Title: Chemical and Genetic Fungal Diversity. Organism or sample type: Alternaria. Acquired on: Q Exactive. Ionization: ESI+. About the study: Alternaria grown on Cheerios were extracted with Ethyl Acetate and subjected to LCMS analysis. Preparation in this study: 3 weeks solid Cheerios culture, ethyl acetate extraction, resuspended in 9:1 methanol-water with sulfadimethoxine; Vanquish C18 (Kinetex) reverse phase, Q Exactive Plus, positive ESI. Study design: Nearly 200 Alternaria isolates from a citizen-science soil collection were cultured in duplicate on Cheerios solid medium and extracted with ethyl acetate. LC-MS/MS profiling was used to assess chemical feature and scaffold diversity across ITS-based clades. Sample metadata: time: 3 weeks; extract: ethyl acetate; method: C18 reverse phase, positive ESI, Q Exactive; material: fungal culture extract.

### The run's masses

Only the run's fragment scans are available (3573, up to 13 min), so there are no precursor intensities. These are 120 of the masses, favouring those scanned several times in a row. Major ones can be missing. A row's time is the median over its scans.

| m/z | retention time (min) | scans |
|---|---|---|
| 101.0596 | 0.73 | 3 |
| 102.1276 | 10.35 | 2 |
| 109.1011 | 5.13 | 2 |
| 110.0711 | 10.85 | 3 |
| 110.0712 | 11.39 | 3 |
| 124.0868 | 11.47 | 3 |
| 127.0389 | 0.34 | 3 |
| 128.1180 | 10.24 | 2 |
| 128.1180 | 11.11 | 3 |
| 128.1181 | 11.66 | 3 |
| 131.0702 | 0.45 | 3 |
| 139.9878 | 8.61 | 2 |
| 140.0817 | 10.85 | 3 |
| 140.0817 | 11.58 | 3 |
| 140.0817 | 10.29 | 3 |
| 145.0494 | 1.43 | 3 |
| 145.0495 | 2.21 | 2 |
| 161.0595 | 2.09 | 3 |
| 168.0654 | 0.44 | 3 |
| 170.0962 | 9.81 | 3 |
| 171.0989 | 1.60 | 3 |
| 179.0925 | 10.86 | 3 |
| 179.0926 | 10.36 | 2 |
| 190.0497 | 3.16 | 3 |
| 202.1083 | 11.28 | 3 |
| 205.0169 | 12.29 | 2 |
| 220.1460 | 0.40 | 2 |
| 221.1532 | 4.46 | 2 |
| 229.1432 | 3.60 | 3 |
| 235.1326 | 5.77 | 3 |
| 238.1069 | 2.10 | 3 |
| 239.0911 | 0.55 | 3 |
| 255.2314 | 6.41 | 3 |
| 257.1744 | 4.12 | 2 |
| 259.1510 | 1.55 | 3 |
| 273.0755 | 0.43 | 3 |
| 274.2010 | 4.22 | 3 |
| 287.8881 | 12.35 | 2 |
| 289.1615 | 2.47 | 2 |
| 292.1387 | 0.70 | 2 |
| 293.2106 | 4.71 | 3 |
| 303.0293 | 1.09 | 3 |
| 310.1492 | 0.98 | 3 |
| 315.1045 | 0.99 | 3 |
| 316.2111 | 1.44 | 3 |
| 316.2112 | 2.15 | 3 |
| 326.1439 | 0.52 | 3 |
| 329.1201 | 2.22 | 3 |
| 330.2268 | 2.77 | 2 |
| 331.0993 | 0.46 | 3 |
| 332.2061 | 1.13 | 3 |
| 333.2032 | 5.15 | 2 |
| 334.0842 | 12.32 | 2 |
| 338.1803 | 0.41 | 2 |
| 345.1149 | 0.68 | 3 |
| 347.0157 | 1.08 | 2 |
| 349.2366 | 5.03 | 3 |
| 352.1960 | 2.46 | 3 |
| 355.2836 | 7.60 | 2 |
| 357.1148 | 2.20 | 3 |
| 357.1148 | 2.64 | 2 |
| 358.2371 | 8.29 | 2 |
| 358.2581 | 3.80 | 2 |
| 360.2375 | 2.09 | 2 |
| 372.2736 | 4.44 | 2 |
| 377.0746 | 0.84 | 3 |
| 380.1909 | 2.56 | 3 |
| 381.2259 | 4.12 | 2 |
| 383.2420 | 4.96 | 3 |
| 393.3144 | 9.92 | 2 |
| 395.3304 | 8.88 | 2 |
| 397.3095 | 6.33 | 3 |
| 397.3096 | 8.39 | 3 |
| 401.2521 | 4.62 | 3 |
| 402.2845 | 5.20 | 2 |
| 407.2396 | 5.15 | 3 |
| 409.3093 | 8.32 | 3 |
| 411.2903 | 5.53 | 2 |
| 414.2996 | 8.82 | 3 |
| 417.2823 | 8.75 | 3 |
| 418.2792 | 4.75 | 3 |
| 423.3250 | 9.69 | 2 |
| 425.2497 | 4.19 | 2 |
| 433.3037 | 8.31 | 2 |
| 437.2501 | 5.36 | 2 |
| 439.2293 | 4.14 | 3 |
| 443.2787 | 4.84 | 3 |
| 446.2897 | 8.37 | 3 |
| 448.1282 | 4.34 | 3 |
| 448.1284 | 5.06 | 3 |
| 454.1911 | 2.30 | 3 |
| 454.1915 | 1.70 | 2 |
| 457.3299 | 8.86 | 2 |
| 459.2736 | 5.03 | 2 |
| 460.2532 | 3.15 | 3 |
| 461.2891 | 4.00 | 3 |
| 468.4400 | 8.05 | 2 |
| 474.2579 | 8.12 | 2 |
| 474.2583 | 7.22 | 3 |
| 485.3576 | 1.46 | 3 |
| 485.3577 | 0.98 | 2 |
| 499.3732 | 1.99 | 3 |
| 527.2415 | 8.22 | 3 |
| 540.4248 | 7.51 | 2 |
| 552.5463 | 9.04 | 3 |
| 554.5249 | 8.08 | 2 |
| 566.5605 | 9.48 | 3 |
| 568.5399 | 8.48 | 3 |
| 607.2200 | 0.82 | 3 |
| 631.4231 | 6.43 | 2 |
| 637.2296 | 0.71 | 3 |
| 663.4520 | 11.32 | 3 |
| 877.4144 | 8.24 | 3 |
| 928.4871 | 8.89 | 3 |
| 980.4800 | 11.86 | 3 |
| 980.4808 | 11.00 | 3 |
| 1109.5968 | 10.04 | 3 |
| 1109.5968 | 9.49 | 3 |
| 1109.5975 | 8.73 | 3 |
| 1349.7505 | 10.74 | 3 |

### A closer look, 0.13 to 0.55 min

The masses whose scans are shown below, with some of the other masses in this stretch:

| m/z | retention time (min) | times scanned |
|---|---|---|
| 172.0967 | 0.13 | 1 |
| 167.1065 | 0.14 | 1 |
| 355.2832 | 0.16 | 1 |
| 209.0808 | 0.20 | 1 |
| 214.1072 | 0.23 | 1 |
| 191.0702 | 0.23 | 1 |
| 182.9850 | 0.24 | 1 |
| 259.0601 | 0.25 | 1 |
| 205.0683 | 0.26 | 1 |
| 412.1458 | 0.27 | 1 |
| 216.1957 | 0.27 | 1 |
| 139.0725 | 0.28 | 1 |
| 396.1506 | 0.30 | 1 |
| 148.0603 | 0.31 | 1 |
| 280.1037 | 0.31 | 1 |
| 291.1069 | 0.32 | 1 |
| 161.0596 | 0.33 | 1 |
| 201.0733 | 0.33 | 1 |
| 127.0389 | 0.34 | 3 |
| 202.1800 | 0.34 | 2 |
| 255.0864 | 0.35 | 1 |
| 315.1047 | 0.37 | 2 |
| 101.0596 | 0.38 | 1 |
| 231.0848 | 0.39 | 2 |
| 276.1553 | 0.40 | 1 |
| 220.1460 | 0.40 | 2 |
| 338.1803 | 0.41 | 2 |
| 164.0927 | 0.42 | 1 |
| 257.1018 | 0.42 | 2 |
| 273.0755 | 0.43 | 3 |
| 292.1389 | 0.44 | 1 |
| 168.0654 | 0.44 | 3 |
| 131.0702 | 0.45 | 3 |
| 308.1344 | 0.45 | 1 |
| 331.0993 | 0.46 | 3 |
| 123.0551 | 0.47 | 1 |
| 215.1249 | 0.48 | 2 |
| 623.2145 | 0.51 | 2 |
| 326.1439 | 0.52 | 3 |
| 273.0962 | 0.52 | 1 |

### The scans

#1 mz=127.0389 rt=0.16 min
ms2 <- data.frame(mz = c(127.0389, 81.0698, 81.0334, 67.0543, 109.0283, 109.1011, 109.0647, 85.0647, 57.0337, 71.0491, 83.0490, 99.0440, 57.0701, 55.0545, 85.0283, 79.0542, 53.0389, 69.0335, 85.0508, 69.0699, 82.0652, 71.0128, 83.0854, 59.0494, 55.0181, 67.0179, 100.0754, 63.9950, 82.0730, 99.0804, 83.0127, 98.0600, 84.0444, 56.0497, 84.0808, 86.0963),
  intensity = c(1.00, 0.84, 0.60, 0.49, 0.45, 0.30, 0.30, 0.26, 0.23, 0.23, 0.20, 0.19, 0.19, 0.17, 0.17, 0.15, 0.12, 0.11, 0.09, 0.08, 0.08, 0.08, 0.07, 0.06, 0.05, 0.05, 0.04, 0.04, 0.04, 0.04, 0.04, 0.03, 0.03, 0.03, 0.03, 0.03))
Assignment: Ion formula C6H7O3+; adduct and structure open. (p = 1.00).
Fragment ions:
  127.0389 C6H7O3+ (precursor)
  109.0283 C6H5O2+ (H2O lost)
  99.0440 C5H7O2+ (CO lost)
  85.0283 C4H5O2+ (C2H2O lost)
  83.0490 C5H7O+ (CO2 lost)
  83.0127 C4H3O2+ (C2H4O lost)
  81.0334 C5H5O+ (CH2O2 lost)
  71.0491 C4H7O+ (C2O2 lost)
  71.0128 C3H3O2+ (C3H4O lost)
  69.0335 C4H5O+ (C2H2O2 lost)
  67.0179 C4H3O+ (C2H4O2 lost)
  57.0337 C3H5O+ (C3H2O2 lost)
  55.0545 C4H7+ (C2O3 lost)
  55.0181 C3H3O+ (C3H4O2 lost)
  53.0389 C4H5+ (C2H2O3 lost)

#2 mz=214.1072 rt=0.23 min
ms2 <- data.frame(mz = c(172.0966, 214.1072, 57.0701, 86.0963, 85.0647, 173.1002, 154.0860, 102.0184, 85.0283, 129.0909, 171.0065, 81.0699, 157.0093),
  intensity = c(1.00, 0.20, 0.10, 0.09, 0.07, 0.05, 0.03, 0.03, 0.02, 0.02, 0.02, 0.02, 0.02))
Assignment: Likely formula C10H15NO4 ([M+H]+, ion C10H16NO4+). (p = 0.70).
Fragment ions:
  214.1072 C10H16NO4+ (precursor)
  172.0966 C8H14NO3+ (C2H2O lost)
  86.0963 C5H12N+ (C5H4O4 lost)
  85.0647 C5H9O+ (C5H7NO3 lost)
  57.0701 C4H9+ (C6H7NO4 lost)

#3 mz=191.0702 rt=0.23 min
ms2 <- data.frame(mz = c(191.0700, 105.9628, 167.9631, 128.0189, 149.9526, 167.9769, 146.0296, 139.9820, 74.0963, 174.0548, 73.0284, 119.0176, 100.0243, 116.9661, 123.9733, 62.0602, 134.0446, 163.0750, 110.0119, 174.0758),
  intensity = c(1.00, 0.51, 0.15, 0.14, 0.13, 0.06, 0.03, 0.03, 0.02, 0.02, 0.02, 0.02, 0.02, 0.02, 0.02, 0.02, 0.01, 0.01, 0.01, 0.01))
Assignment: Best ion formula, uncertain: C11H11O3+. A better scan would help confirm this.

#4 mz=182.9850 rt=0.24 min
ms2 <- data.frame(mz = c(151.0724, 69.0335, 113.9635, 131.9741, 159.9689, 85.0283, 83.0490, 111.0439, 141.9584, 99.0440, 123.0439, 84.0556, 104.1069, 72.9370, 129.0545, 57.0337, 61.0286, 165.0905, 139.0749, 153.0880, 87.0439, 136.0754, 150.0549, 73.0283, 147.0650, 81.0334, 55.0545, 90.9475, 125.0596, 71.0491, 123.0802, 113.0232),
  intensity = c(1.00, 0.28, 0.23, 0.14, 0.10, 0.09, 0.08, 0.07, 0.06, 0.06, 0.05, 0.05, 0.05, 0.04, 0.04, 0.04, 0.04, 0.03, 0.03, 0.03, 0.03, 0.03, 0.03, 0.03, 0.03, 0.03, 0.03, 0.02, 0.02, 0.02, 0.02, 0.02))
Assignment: Probably not a sample metabolite as such: iron adduct ion, FeC5H7N2O2+. A better scan would help confirm this. (p = 0.92)

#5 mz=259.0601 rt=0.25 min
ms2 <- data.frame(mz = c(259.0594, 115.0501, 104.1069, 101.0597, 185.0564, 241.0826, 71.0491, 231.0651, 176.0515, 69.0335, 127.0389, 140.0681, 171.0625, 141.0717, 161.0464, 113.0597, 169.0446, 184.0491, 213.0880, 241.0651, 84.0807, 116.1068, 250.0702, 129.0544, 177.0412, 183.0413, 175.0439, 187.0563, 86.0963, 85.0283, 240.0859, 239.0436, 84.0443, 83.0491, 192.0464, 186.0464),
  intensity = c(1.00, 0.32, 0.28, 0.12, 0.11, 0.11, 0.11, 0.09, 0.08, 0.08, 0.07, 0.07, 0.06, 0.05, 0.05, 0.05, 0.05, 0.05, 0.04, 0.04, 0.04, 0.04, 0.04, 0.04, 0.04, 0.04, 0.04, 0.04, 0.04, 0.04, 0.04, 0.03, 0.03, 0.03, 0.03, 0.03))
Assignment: Precursor loses CO to 231.0651. Low-mass fragments fit 127.0389 C6H7O3+, 115.0501 C4H7N2O2+, 104.1069 C5H14NO+, 101.0597 C5H9O2+, 85.0283 C4H5O2+, 84.0807 C5H10N+, 84.0443 C4H6NO+, 71.0491 C4H7O+, 69.0335 C4H5O+. Commonly read as 104.1069 (choline), though other structures fit.

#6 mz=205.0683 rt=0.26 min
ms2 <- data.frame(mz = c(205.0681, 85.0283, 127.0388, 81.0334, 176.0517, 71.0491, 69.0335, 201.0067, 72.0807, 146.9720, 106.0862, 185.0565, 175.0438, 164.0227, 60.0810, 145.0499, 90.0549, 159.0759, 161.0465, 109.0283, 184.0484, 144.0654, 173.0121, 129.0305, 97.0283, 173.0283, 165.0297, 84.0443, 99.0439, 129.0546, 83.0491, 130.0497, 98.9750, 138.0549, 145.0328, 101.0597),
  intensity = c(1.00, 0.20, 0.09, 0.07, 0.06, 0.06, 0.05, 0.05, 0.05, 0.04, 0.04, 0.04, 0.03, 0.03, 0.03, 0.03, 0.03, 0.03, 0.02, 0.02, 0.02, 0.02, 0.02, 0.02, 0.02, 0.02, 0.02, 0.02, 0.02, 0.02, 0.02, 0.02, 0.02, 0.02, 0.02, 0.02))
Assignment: Best ion formula, uncertain: C6H14NaO6+. A better scan would help confirm this.

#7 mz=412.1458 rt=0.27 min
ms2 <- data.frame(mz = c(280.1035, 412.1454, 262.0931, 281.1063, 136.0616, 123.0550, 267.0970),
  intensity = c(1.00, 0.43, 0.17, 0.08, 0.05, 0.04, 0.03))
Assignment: Likely formula C16H21N5O8 ([M+H]+, ion C16H22N5O8+). (p = 0.95).
Chance of each structure for C16H21N5O8 [M+H]+:
  O=C(O)CCCC(Nc1ncnc2c1ncn2C1OC(CO)C(O)C1O)C(=O)O (in silico) (0.16)
  CC1(C(=O)[O-])Nc2c3ncn(C4OC(CO)C(O)C4O)c3nc[n+]2C(C)(O)C1O (0.08)
  not listed (0.76)
Fragment ions:
  412.1454 C16H22N5O8+ (precursor)
  280.1035 C11H14N5O4+ (C5H8O4 lost)
  262.0931 C11H12N5O3+ (C5H10O5 lost)
  136.0616 C5H6N5+

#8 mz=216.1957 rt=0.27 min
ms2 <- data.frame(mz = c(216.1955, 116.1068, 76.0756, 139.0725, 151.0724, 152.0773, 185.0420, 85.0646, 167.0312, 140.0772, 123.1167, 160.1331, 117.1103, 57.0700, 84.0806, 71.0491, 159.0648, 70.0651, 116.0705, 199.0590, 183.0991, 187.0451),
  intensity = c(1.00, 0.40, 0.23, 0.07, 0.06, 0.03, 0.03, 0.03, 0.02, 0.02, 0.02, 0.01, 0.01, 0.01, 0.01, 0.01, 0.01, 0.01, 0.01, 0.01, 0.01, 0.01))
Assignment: Likely formula C12H25NO2 ([M+H]+, ion C12H26NO2+). (p = 0.95).
Fragment ions:
  216.1955 C12H26NO2+ (precursor)
  123.1167 C9H15+
  116.1068 C6H14NO+ (C6H12O lost)
  85.0646 C5H9O+ (C7H17NO lost)
  76.0756 C3H10NO+ (C9H16O lost)

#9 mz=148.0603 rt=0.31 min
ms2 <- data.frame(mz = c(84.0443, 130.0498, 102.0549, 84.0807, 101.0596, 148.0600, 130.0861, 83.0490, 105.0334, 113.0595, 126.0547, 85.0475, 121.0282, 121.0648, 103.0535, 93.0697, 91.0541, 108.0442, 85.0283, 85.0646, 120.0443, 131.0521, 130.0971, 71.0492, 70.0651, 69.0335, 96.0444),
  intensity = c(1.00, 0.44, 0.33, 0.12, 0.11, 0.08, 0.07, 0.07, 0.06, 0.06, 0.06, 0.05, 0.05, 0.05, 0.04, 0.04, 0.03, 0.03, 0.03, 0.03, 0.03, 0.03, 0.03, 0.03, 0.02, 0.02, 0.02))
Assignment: glutamic acid, NC(CCC(=O)O)C(=O)O; C5H9NO4, [M+H]+. No standard was run. (p = 0.91).
Chance of each structure for C5H9NO4 [M+H]+:
  glutamic acid, NC(CCC(=O)O)C(=O)O (0.91)
  not listed (0.09)
Fragment ions:
  148.0600 C5H10NO4+ (precursor)
  130.0498 C5H8NO3+ (H2O lost)
  102.0549 C4H8NO2+ (CH2O2 lost)
  84.0443 C4H6NO+ (CH2O2 + H2O lost)

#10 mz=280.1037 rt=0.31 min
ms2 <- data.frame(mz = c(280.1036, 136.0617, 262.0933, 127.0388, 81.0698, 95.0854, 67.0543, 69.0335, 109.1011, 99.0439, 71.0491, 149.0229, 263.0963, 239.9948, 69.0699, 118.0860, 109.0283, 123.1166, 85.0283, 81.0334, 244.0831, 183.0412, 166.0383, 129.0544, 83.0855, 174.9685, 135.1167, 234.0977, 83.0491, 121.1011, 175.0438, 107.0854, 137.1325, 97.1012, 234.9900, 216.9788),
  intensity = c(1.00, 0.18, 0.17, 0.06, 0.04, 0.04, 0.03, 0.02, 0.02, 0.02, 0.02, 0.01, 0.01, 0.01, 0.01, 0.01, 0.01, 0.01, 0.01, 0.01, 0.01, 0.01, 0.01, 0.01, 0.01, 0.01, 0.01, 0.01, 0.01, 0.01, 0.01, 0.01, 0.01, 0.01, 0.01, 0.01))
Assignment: Ion formula C11H14N5O4+; adduct and structure open. (p = 1.00).
Fragment ions:
  280.1036 C11H14N5O4+ (precursor)
  262.0933 C11H12N5O3+ (H2O lost)
  244.0831 C11H10N5O2+ (2 H2O lost)
  234.0977 C10H12N5O2+ (CH2O2 lost)
  149.0229 C8H5O3+ (C3H9N5O lost)
  136.0617 C5H6N5+ (C6H8O4 lost)
  129.0544 C6H9O3+ (C5H5N5O lost)
  127.0388 C6H7O3+ (C5H7N5O lost)
  109.1011 C8H13+ (C3HN5O4 lost)
  109.0283 C6H5O2+ (C5H9N5O2 lost)
  99.0439 C5H7O2+ (C6H7N5O2 lost)
  95.0854 C7H11+ (C4H3N5O4 lost)
  85.0283 C4H5O2+ (C7H9N5O2 lost)
  83.0855 C6H11+ (C5H3N5O4 lost)
  83.0491 C5H7O+ (C6H7N5O3 lost)
  81.0698 C6H9+ (C5H5N5O4 lost)
  81.0334 C5H5O+ (C6H9N5O3 lost)
  71.0491 C4H7O+
  69.0699 C5H9+
  69.0335 C4H5O+
  67.0543 C5H7+

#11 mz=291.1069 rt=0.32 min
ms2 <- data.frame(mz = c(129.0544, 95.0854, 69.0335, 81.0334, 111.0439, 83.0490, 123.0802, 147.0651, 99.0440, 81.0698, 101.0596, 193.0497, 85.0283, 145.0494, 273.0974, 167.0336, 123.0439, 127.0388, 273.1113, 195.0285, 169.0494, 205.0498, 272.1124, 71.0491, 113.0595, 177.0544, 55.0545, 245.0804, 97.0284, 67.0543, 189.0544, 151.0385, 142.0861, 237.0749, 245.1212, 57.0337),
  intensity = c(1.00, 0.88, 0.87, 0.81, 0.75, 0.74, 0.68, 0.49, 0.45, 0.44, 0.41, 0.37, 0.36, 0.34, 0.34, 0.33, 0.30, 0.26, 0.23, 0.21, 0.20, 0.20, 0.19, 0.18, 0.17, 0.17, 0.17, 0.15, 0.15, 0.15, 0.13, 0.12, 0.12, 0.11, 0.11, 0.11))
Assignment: Ion formula C12H19O8+; adduct and structure open. (p = 0.99).
Fragment ions:
  273.0974 C12H17O7+ (H2O lost)
  237.0749 C12H13O5+ (3 H2O lost)
  205.0498 C11H9O4+
  195.0285 C9H7O5+
  193.0497 C10H9O4+
  189.0544 C11H9O3+
  177.0544 C10H9O3+
  169.0494 C8H9O4+ (C4H10O4 lost)
  151.0385 C8H7O3+
  147.0651 C6H11O4+ (C6H8O4 lost)
  145.0494 C6H9O4+ (C6H10O4 lost)
  129.0544 C6H9O3+ (C6H10O5 lost)
  127.0388 C6H7O3+ (C6H12O5 lost)
  123.0802 C8H11O+ (C4H8O7 lost)
  123.0439 C7H7O2+ (C5H12O6 lost)
  113.0595 C6H9O2+ (C6H10O6 lost)
  111.0439 C6H7O2+ (C6H12O6 lost)
  101.0596 C5H9O2+ (C7H10O6 lost)
  99.0440 C5H7O2+ (C7H12O6 lost)
  97.0284 C5H5O2+ (C7H14O6 lost)
  95.0854 C7H11+ (C5H8O8 lost)
  85.0283 C4H5O2+
  83.0490 C5H7O+
  81.0698 C6H9+
  81.0334 C5H5O+
  71.0491 C4H7O+
  69.0335 C4H5O+
  67.0543 C5H7+
  57.0337 C3H5O+
  55.0545 C4H7+

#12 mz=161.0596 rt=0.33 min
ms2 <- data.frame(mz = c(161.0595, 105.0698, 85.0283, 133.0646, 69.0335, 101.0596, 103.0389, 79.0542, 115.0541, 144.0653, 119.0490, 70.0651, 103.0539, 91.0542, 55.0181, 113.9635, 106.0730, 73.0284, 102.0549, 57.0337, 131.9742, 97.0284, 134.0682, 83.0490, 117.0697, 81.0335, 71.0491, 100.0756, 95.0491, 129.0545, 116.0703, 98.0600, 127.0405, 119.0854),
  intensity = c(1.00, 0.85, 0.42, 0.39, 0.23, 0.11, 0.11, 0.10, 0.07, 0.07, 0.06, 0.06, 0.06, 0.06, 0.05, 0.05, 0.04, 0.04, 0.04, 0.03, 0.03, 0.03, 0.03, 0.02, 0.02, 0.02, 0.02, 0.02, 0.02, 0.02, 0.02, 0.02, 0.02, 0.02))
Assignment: Ion formula C10H9O2+; adduct and structure open. (p = 1.00).
Fragment ions:
  161.0595 C10H9O2+ (precursor)
  133.0646 C9H9O+ (CO lost)
  119.0490 C8H7O+ (C2H2O lost)
  115.0541 C9H7+ (CH2O2 lost)
  105.0698 C8H9+ (C2O2 lost)
  103.0539 C8H7+ (C2H2O2 lost)
  91.0542 C7H7+ (C3H2O2 lost)
  85.0283 C4H5O2+ (C6H4 lost)
  79.0542 C6H7+ (C4H2O2 lost)
  73.0284 C3H5O2+ (C7H4 lost)
  69.0335 C4H5O+ (C6H4O lost)
  55.0181 C3H3O+ (C7H6O lost)

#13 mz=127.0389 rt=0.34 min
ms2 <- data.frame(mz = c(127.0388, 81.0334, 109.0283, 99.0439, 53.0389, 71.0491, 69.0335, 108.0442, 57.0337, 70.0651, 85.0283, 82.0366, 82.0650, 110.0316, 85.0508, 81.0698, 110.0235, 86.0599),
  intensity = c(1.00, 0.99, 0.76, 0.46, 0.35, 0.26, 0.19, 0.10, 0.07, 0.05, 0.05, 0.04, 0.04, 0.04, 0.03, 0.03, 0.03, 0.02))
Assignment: Ion formula C6H7O3+; adduct and structure open. May be an in-source fragment. (p = 1.00).
Fragment ions:
  127.0388 C6H7O3+ (precursor)
  109.0283 C6H5O2+ (H2O lost)
  99.0439 C5H7O2+ (CO lost)
  85.0283 C4H5O2+ (C2H2O lost)
  81.0334 C5H5O+ (CH2O2 lost)
  71.0491 C4H7O+ (C2O2 lost)
  69.0335 C4H5O+ (C2H2O2 lost)
  57.0337 C3H5O+ (C3H2O2 lost)
  53.0389 C4H5+ (C2H2O3 lost)

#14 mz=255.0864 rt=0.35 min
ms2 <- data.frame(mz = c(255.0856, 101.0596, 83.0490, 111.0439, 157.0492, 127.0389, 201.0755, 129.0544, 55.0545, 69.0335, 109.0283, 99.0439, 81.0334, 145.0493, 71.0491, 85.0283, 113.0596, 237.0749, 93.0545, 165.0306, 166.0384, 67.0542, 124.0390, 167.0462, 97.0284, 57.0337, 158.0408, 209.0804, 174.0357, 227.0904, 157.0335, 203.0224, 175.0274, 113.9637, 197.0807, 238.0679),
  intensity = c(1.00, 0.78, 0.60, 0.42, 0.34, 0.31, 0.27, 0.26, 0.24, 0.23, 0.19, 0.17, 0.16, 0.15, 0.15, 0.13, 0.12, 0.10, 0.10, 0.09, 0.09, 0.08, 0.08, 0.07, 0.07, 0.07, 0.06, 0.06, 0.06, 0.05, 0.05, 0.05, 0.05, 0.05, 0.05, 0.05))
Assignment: Best ion formula, uncertain: C12H15O6+. (p = 0.63).
Fragment ions:
  255.0856 C12H15O6+ (precursor)
  237.0749 C12H13O5+ (H2O lost)
  227.0904 C11H15O5+ (CO lost)
  209.0804 C11H13O4+ (CH2O2 lost)
  201.0755 C9H13O5+ (C3H2O lost)
  197.0807 C10H13O4+ (C2H2O2 lost)
  157.0492 C7H9O4+ (C5H6O2 lost)
  145.0493 C6H9O4+ (C6H6O2 lost)
  129.0544 C6H9O3+ (C6H6O3 lost)
  127.0389 C6H7O3+ (C6H8O3 lost)
  113.0596 C6H9O2+ (C6H6O4 lost)
  111.0439 C6H7O2+ (C6H8O4 lost)
  109.0283 C6H5O2+ (C6H10O4 lost)
  101.0596 C5H9O2+ (C7H6O4 lost)
  99.0439 C5H7O2+ (C7H8O4 lost)
  97.0284 C5H5O2+ (C7H10O4 lost)
  93.0545 C3H9O3+ (C9H6O3 lost)
  85.0283 C4H5O2+ (C8H10O4 lost)
  83.0490 C5H7O+ (C7H8O5 lost)
  81.0334 C5H5O+ (C7H10O5 lost)
  71.0491 C4H7O+ (C8H8O5 lost)
  69.0335 C4H5O+ (C8H10O5 lost)
  67.0542 C5H7+ (C7H8O6 lost)
  57.0337 C3H5O+ (C9H10O5 lost)
  55.0545 C4H7+

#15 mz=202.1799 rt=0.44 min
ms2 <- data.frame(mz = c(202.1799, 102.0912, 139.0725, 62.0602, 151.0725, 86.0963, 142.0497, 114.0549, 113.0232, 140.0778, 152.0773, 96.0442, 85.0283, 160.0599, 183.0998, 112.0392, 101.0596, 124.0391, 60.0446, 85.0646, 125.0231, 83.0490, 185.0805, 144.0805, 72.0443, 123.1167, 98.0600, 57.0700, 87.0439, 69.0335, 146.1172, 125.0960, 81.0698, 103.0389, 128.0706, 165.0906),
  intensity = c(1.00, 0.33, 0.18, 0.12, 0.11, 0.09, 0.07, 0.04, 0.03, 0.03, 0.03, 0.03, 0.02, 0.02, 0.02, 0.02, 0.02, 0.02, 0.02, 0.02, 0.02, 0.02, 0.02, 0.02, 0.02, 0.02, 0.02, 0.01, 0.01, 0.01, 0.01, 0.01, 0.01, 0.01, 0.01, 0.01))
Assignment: Ion formula C11H24NO2+; adduct and structure open. (p = 0.98).
Chance of each structure for C11H23NO2 [M+H]+:
  4-Hydroxy-1-(2-hydroxyethyl)-2,2,6,6-tetramethylpiperidine, CC1(C)CC(O)CC(C)(C)N1CCO (0.20)
  not listed (0.80)
Fragment ions:
  202.1799 C11H24NO2+ (precursor)
  123.1167 C9H15+
  102.0912 C5H12NO+ (C6H12O lost)
  101.0596 C5H9O2+ (C6H15N lost)
  98.0600 C5H8NO+
  87.0439 C4H7O2+ (C7H17N lost)
  86.0963 C5H12N+ (C6H12O2 lost)
  85.0646 C5H9O+ (C6H15NO lost)
  85.0283 C4H5O2+
  83.0490 C5H7O+
  72.0443 C3H6NO+ (C8H18O lost)
  62.0602 C2H8NO+ (C9H16O lost)
  60.0446 C2H6NO+ (C9H18O lost)
  57.0700 C4H9+ (C7H15NO2 lost)

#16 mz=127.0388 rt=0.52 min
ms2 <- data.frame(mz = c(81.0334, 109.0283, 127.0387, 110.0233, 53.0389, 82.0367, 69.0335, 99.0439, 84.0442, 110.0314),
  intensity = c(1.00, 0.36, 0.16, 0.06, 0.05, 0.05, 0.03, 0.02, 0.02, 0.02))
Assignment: Ion formula C6H7O3+; adduct and structure open. May be an in-source fragment. (p = 1.00).
Fragment ions:
  127.0387 C6H7O3+ (precursor)
  109.0283 C6H5O2+ (H2O lost)
  81.0334 C5H5O+ (CH2O2 lost)
  53.0389 C4H5+ (C2H2O3 lost)

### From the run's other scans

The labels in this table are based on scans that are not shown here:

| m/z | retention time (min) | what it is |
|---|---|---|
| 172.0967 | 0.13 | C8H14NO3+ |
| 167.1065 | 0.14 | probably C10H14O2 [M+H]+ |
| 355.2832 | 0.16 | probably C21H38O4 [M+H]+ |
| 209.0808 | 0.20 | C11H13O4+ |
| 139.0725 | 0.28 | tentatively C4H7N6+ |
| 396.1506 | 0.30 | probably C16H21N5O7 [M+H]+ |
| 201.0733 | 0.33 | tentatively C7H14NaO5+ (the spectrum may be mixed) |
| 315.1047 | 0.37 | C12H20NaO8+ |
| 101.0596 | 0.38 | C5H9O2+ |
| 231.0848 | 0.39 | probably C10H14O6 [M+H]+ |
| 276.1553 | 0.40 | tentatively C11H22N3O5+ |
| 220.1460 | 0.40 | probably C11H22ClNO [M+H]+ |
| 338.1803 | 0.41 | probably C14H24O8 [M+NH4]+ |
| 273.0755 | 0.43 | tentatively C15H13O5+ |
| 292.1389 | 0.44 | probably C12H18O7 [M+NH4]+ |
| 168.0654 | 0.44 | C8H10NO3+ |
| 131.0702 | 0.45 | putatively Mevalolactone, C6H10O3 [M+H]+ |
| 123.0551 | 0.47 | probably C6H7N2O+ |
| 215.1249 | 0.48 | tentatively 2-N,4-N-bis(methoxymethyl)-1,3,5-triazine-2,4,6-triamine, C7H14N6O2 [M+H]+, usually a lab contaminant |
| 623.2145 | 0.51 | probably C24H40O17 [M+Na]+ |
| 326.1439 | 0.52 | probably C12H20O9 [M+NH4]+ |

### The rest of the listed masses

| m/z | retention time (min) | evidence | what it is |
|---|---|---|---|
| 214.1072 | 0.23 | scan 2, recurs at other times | probably C10H15NO4 [M+H]+ (perhaps background, or a peak's tail) |
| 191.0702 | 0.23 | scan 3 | tentatively C11H11O3+ |
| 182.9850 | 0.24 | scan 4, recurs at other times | probably an iron adduct ion (perhaps background, or a peak's tail) |
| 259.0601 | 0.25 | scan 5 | not assigned |
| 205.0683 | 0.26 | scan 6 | tentatively C6H14NaO6+ |
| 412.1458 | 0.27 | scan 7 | probably C16H21N5O8 [M+H]+ |
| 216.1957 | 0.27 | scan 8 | probably C12H25NO2 [M+H]+ |
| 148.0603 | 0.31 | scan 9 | glutamic acid, C5H9NO4 [M+H]+ |
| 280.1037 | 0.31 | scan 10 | C11H14N5O4+ |
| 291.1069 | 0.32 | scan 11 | C12H19O8+ |
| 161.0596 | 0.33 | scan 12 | C10H9O2+ |
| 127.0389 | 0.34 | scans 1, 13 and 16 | C6H7O3+ |
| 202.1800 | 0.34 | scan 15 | C11H24NO2+ |
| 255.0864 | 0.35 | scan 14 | tentatively C12H15O6+ |
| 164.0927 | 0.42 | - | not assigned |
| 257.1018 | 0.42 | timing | probably [M+H-H2O]+ of the molecule that gives 292.1389 (C12H18O7) |
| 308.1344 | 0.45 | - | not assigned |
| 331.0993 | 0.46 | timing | probably [M+Na]+ of the molecule that gives 326.1439 (C12H20O9) |
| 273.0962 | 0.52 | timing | probably [M+H-2H2O]+ of the molecule that gives 326.1439 (C12H20O9) |

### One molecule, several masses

- At 0.44 min, 2 masses probably come from one molecule, C12H18O7: 292.1389 [M+NH4]+ and 257.1018 [M+H-H2O]+.
- At 0.52 min, 3 masses probably come from one molecule, C12H20O9: 326.1439 [M+NH4]+, 331.0993 [M+Na]+ and 273.0962 [M+H-2H2O]+.